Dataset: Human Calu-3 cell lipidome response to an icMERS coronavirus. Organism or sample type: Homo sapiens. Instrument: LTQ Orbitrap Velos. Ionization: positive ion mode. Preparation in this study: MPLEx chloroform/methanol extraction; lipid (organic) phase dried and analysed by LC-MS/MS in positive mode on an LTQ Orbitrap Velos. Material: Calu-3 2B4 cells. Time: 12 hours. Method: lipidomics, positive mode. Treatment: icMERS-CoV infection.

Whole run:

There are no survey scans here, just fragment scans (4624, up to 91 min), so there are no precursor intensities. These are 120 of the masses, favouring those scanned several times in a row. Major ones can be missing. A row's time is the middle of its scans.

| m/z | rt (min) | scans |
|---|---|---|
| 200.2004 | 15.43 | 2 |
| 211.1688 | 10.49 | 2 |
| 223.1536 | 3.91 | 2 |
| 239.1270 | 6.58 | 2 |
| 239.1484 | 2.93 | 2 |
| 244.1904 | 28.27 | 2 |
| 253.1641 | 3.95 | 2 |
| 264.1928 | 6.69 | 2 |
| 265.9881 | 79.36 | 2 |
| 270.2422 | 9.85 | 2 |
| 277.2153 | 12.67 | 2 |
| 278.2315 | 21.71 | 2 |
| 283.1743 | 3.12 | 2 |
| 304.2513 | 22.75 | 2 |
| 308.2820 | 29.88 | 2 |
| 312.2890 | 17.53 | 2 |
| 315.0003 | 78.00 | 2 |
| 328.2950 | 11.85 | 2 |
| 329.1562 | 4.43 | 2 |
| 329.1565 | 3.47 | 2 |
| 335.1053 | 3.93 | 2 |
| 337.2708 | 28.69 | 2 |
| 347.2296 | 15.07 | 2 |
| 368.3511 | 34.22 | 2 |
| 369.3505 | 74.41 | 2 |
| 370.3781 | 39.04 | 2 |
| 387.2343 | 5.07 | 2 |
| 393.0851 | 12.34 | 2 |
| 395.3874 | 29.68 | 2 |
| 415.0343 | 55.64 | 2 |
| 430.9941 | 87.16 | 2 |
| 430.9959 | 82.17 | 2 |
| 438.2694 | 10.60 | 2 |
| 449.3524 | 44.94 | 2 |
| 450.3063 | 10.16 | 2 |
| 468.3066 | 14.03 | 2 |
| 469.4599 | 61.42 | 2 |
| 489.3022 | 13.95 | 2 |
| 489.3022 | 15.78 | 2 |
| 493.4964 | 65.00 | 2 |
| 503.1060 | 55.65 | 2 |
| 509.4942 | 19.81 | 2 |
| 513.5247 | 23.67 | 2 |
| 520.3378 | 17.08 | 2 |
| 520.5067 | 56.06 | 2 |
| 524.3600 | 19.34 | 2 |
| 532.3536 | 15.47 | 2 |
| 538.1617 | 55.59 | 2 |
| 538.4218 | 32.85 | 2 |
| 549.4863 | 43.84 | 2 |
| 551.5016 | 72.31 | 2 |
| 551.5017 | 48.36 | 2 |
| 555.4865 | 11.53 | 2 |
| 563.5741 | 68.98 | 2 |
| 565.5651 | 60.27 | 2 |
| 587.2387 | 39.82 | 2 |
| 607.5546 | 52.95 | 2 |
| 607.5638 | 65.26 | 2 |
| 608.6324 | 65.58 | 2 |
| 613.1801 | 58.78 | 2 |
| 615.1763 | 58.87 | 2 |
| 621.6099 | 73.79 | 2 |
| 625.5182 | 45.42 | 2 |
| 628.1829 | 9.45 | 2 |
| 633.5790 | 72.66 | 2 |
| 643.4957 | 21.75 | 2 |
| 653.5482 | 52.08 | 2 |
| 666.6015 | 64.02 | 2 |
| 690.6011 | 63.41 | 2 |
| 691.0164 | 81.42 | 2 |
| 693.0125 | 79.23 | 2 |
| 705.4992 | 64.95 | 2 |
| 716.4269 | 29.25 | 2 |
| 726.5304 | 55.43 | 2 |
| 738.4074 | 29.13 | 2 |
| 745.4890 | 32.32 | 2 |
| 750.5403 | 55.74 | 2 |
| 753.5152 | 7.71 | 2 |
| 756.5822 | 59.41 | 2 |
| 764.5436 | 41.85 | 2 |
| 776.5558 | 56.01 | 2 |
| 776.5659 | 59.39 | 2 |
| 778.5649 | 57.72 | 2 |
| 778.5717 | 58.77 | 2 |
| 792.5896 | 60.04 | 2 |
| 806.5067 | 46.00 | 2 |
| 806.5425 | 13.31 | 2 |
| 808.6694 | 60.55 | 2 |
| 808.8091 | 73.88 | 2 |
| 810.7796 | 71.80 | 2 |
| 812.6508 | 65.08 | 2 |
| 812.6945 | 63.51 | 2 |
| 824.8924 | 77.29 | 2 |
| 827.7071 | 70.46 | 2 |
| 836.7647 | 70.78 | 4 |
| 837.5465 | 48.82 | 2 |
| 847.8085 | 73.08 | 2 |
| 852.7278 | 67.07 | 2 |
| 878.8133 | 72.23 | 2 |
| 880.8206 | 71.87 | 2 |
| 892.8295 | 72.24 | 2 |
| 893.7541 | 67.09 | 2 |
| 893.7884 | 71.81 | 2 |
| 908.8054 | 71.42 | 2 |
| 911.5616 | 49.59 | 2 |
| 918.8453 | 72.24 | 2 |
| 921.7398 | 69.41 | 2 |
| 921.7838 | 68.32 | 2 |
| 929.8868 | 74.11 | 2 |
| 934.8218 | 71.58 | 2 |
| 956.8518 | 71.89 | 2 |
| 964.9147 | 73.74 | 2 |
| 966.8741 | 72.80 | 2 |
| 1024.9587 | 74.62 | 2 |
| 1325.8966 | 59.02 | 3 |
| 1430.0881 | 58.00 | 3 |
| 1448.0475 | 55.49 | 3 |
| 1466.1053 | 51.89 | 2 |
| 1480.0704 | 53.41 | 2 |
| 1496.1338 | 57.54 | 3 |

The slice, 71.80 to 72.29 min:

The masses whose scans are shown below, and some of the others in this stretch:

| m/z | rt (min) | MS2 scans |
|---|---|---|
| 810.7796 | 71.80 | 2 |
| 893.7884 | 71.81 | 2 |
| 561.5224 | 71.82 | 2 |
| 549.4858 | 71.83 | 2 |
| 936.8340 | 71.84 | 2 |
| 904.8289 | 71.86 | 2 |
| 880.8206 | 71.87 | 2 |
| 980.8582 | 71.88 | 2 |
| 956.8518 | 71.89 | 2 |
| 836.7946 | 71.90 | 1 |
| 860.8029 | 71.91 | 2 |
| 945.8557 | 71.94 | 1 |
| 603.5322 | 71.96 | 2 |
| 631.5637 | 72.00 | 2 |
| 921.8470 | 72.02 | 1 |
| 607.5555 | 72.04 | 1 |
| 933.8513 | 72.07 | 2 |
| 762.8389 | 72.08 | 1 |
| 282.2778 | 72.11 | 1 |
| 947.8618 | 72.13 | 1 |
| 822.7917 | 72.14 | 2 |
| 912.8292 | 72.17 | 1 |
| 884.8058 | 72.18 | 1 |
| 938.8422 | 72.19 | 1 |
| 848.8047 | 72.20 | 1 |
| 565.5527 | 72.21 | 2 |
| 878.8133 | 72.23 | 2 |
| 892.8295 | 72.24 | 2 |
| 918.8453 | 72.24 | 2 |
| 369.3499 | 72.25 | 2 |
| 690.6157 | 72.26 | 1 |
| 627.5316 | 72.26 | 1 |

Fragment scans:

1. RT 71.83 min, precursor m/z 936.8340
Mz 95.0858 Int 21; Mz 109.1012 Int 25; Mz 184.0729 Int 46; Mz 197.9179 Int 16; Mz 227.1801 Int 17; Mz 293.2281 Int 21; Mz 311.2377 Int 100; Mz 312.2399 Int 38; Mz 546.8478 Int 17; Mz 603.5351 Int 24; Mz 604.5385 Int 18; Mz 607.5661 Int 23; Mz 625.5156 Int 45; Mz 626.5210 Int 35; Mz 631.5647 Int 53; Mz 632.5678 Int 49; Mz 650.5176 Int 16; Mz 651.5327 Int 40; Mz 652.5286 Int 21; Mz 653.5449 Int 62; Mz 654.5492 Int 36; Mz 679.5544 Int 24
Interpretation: Low-mass fragments fit 109.1012 C8H13+, 95.0858 C7H11+.

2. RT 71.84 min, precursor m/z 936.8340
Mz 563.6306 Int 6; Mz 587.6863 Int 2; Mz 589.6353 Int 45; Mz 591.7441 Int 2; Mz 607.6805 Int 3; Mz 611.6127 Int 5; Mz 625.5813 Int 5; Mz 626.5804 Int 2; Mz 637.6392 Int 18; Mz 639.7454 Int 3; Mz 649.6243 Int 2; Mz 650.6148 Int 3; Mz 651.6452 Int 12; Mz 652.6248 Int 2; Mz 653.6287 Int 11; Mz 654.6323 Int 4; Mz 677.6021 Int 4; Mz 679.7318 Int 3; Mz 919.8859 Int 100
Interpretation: Ion formula probably C61H110NO5+. A better scan would help confirm this.

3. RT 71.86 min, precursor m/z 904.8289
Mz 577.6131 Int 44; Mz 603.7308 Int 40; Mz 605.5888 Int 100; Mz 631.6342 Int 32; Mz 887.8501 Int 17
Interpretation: Composition C57H110NO6+; not identified further. A better scan would help confirm this.

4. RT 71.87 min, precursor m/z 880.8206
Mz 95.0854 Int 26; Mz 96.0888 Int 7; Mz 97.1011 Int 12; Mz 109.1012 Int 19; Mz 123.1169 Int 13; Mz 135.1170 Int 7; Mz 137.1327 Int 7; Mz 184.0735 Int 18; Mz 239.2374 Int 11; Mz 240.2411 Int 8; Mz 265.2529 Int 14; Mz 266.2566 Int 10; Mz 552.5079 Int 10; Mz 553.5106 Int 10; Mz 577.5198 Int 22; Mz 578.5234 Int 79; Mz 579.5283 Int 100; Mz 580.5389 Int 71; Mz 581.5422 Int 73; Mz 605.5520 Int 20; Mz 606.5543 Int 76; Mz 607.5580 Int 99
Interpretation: Ion formula probably C55H108NO6+. The selected precursor is its M+2 isotope peak.

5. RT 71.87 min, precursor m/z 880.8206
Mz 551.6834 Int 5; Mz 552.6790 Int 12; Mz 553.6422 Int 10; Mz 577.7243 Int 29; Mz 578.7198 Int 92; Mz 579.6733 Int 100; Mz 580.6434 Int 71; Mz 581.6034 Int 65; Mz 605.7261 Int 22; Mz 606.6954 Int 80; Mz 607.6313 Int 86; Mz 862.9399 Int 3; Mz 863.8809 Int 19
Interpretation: Ion formula probably C55H108NO6+. The selected precursor is its M+2 isotope peak.

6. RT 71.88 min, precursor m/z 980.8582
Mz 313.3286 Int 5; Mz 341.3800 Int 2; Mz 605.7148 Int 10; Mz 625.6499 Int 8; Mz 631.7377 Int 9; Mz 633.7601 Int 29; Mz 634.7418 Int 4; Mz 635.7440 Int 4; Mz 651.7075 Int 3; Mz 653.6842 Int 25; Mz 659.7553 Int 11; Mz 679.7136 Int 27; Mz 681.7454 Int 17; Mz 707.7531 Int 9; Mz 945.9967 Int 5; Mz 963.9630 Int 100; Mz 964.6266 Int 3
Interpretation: Ion formula probably C63H114NO6+.

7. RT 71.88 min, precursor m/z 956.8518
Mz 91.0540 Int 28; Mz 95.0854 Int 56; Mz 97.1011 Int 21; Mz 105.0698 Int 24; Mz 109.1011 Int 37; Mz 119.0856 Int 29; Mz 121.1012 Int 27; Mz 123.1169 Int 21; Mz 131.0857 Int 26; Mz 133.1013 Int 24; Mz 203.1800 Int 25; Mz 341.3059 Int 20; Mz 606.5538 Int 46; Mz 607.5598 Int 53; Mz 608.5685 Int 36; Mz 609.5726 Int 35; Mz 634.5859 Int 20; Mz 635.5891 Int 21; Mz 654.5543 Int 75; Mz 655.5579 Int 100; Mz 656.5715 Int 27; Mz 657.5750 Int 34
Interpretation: Ion formula probably C61H112NO6+. The selected precursor is its M+2 isotope peak. Confidence 0.62.

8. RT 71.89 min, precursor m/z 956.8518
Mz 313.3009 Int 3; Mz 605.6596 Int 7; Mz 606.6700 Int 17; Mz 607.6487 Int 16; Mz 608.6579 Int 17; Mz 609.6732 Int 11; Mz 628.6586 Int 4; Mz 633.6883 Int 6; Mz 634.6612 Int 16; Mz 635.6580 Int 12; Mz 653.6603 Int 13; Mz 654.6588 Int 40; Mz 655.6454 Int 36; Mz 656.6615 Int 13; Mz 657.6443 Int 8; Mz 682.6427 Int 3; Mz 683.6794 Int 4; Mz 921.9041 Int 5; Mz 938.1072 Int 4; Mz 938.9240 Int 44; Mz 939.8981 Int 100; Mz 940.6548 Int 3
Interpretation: Ion formula probably C61H112NO6+. The selected precursor is its M+2 isotope peak.

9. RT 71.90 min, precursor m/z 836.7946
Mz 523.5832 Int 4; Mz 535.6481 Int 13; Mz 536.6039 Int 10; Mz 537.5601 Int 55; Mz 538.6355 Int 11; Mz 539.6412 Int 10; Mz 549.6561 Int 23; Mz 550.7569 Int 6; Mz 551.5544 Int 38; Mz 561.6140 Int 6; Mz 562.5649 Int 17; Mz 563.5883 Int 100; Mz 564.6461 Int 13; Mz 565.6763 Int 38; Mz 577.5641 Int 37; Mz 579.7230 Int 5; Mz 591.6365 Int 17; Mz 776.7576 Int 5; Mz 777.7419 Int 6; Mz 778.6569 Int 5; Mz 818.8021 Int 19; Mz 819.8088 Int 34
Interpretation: Ion formula probably C53H104NO5+. The selected precursor is its M+2 isotope peak.

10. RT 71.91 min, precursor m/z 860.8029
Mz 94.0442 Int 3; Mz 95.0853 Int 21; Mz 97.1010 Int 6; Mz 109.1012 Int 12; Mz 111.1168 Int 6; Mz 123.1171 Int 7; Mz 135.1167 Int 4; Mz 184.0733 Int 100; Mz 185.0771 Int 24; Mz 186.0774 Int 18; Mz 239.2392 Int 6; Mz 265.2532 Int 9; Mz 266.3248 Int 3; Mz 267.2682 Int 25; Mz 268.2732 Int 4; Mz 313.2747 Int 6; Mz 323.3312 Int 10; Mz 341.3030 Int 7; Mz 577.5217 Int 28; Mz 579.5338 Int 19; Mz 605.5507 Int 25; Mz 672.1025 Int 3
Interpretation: Low-mass fragments fit 123.1171 C9H15+, 111.1168 C8H15+, 109.1012 C8H13+, 97.1010 C7H13+, 95.0853 C7H11+.

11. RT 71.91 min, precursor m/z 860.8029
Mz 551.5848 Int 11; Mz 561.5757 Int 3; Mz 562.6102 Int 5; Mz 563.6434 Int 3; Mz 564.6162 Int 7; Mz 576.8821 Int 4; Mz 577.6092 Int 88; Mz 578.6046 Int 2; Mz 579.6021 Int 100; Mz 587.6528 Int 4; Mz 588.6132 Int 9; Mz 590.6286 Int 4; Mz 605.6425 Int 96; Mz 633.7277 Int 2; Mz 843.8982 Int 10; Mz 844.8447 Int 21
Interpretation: Ion formula probably C55H106NO5+. A better scan would help confirm this.

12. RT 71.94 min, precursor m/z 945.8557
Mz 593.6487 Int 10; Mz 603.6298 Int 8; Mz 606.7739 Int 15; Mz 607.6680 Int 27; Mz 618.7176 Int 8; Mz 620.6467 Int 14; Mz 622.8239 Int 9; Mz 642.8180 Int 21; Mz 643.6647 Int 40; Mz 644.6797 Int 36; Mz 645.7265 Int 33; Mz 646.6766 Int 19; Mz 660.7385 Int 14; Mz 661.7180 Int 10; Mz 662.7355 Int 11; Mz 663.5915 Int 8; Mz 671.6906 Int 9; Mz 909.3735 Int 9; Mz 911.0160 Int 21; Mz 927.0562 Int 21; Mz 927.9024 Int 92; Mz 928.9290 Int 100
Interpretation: Ion formula probably C59H113N2O6+. This ion alone may not settle the call.

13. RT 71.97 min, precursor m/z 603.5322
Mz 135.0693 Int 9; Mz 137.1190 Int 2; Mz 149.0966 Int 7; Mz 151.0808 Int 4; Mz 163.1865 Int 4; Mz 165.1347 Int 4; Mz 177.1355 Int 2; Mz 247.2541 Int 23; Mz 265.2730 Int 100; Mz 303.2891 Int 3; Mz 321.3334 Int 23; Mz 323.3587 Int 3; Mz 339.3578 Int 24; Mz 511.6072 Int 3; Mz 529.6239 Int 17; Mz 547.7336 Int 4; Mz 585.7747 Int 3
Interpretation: Ion formula probably C39H71O4+. Much of the strong signal is not assigned to this ion.

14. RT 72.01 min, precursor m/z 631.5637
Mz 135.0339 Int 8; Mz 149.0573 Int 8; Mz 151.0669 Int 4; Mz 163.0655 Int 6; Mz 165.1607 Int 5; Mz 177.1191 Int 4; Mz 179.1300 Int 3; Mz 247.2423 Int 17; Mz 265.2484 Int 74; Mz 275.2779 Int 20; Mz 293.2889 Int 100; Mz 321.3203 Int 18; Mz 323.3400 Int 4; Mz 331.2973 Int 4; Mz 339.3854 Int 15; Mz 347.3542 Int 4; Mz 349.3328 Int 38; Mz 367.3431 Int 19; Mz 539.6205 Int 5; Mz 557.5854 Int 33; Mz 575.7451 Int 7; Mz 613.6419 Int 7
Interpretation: Ion formula probably C41H75O4+.

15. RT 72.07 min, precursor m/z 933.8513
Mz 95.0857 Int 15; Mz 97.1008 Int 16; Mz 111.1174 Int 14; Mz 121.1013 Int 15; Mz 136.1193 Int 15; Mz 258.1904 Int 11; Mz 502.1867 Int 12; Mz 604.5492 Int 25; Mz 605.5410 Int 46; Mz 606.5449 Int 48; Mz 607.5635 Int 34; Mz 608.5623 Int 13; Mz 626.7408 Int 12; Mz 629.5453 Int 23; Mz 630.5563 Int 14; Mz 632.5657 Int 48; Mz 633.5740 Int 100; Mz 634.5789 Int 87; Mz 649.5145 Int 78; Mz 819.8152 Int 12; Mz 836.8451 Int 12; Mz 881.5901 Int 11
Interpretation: Low-mass fragments fit 121.1013 C9H13+, 111.1174 C8H15+, 97.1008 C7H13+, 95.0857 C7H11+.

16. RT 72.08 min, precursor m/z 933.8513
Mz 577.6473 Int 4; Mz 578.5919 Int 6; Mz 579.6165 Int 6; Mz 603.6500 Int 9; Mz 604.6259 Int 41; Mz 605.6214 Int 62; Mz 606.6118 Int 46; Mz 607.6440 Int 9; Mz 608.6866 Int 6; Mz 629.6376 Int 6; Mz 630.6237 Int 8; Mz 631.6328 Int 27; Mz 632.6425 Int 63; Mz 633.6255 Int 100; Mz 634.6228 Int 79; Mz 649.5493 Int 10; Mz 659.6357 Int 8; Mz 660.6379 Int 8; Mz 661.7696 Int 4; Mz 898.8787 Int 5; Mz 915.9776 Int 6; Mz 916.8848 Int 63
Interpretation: Ion formula probably C58H113N2O6+. A better scan would help confirm this.

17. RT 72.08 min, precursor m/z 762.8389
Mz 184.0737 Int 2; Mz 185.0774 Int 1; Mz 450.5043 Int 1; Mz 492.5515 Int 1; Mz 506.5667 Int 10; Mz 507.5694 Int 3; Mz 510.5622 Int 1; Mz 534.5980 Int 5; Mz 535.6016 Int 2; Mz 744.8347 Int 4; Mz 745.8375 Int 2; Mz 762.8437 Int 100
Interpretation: Tentatively hexadecyl-hydroxy-dioctadecylazanium, CCCCCCCCCCCCCCCCCC[N+](O)(CCCCCCCCCCCCCCCC)CCCCCCCCCCCCCCCCCC or a related isomer (C52H108NO, [M]+). Confidence 0.69.
Peaks:
  762.8437 C52H108NO+ (precursor)
  744.8347 C52H106N+
  534.5980 C37H76N+
  510.5622 C34H72NO+
  506.5667 C35H72N+
  492.5515 C34H70N+
  450.5043 C31H64N+

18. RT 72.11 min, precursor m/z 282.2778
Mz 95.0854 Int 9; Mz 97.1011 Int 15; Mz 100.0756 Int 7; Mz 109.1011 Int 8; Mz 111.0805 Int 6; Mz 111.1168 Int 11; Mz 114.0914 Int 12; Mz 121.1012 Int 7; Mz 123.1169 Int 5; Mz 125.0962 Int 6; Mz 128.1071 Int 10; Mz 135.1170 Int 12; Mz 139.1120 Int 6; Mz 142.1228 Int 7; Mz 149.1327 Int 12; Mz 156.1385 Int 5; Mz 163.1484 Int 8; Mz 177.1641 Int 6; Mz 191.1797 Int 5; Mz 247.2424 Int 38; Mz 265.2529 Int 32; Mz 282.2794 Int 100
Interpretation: A weak lead: FA 18:1 amide, C18H35NO, [M+H]+. Confidence 0.61.
Peaks:
  282.2794 C18H36NO+ (precursor)
  265.2529 C18H33O+
  247.2424 C18H31+
  156.1385 C9H18NO+
  149.1327 C11H17+
  142.1228 C8H16NO+
  139.1120 C9H15O+
  135.1170 C10H15+
  128.1071 C7H14NO+
  125.0962 C8H13O+
  123.1169 C9H15+
  121.1012 C9H13+
  114.0914 C6H12NO+
  111.1168 C8H15+
  111.0805 C7H11O+
  109.1011 C8H13+
  100.0756 C5H10NO+
  97.1011 C7H13+
  95.0854 C7H11+

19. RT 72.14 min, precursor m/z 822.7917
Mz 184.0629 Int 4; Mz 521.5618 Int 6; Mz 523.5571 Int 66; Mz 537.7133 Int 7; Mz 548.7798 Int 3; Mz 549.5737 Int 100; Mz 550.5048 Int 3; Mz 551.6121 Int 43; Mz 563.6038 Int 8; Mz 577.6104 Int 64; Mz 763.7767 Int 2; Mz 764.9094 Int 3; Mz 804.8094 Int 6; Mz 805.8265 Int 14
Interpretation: Ion formula probably C52H104NO5+. A better scan would help confirm this.

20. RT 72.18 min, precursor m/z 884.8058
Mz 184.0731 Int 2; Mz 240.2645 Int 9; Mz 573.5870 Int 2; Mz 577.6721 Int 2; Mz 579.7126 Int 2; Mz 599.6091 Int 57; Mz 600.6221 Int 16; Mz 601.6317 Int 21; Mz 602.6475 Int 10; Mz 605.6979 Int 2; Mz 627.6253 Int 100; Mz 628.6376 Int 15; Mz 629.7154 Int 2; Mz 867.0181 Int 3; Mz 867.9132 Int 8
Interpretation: Ion formula probably C55H107NNaO5+. This ion alone may not settle the call.

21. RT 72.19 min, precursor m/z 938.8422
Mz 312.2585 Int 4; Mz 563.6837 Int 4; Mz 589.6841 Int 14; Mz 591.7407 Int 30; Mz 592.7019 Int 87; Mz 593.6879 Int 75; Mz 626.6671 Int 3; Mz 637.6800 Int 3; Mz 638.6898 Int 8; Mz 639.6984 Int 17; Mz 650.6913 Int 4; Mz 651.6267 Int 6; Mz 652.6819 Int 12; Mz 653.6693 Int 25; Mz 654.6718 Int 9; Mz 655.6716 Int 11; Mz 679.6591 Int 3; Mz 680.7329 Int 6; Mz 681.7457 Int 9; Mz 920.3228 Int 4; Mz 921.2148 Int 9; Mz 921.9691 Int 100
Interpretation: Ion formula probably C61H110NO5+. The selected precursor is its M+2 isotope peak.

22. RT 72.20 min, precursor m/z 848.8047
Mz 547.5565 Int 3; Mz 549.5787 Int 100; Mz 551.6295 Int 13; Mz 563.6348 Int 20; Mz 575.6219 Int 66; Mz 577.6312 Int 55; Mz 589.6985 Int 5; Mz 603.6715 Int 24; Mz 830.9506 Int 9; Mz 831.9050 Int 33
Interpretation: Ion formula probably C54H106NO5+. A better scan would help confirm this.

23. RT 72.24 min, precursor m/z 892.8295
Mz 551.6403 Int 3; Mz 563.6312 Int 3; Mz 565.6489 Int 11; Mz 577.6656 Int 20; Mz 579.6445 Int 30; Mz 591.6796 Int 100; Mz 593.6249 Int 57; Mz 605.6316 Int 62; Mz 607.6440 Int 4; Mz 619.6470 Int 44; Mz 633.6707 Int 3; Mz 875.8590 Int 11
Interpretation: Ion formula probably C56H110NO6+.
Peaks:
  593.6249 C40H81O2+
  591.6796 C42H87+
  579.6445 C40H83O+
  577.6656 C41H85+

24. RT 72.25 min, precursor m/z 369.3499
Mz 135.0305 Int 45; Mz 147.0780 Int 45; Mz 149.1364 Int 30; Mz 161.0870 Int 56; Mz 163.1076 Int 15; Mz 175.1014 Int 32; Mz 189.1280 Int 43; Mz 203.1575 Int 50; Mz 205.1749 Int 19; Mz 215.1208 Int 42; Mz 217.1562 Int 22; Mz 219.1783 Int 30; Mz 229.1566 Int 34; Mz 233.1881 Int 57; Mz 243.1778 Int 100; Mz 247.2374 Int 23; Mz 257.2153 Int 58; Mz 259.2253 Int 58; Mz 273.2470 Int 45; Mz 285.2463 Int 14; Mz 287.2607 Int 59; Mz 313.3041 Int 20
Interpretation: Composition C27H45+; not identified further. A better scan would help confirm this. Much of the strong signal is not assigned to this ion.

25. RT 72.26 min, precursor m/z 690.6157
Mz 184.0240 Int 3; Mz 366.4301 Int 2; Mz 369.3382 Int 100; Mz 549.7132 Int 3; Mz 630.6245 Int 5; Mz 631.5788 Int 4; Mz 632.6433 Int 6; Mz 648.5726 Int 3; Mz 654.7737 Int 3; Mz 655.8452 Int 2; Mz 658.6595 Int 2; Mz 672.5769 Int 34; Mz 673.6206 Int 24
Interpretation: Ion formula probably C47H80NO2+. Confidence 0.56.
Peaks:
  369.3382 C26H43N+•

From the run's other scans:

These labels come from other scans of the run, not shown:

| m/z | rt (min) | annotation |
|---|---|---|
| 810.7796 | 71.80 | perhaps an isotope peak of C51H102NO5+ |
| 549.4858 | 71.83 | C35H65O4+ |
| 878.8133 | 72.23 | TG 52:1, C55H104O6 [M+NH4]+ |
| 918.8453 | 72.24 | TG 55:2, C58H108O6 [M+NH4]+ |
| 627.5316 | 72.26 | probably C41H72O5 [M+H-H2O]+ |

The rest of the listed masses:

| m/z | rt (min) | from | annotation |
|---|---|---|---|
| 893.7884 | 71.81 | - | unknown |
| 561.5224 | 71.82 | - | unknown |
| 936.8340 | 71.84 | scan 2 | tentatively C61H110NO5+ |
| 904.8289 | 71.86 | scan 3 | probably C57H110NO6+ |
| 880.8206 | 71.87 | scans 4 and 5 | perhaps an isotope peak of C55H108NO6+ |
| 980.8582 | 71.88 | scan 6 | tentatively C63H114NO6+ |
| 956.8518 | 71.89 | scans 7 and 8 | perhaps an isotope peak of C61H112NO6+ |
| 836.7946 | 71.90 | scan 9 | perhaps an isotope peak of C53H104NO5+ |
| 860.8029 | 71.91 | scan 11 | tentatively C55H106NO5+ |
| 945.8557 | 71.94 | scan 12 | tentatively C59H113N2O6+ |
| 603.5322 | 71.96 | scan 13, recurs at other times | tentatively C39H71O4+ (the spectrum may be mixed) (perhaps background, or a peak's tail) |
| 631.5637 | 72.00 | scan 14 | tentatively C41H75O4+ |
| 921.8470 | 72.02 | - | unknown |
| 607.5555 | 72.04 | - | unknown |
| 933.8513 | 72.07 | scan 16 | tentatively C58H113N2O6+ |
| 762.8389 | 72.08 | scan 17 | tentatively hexadecyl-hydroxy-dioctadecylazanium or an isomer, C52H108NO [M]+, usually a lab contaminant |
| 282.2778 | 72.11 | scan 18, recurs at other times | tentatively FA 18:1 amide, C18H35NO [M+H]+, usually a lab contaminant (perhaps background, or a peak's tail) |
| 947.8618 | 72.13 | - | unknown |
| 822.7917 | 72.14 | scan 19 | tentatively C52H104NO5+ |
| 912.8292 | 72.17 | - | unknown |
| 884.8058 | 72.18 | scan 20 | tentatively C55H107NNaO5+ |
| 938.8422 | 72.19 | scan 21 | perhaps an isotope peak of C61H110NO5+ |
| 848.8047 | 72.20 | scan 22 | tentatively C54H106NO5+ |
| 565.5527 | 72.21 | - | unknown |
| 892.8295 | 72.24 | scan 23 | tentatively C56H110NO6+ |
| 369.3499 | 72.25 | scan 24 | probably C27H45+ (the spectrum may be mixed) |
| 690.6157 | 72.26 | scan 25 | tentatively C47H80NO2+ |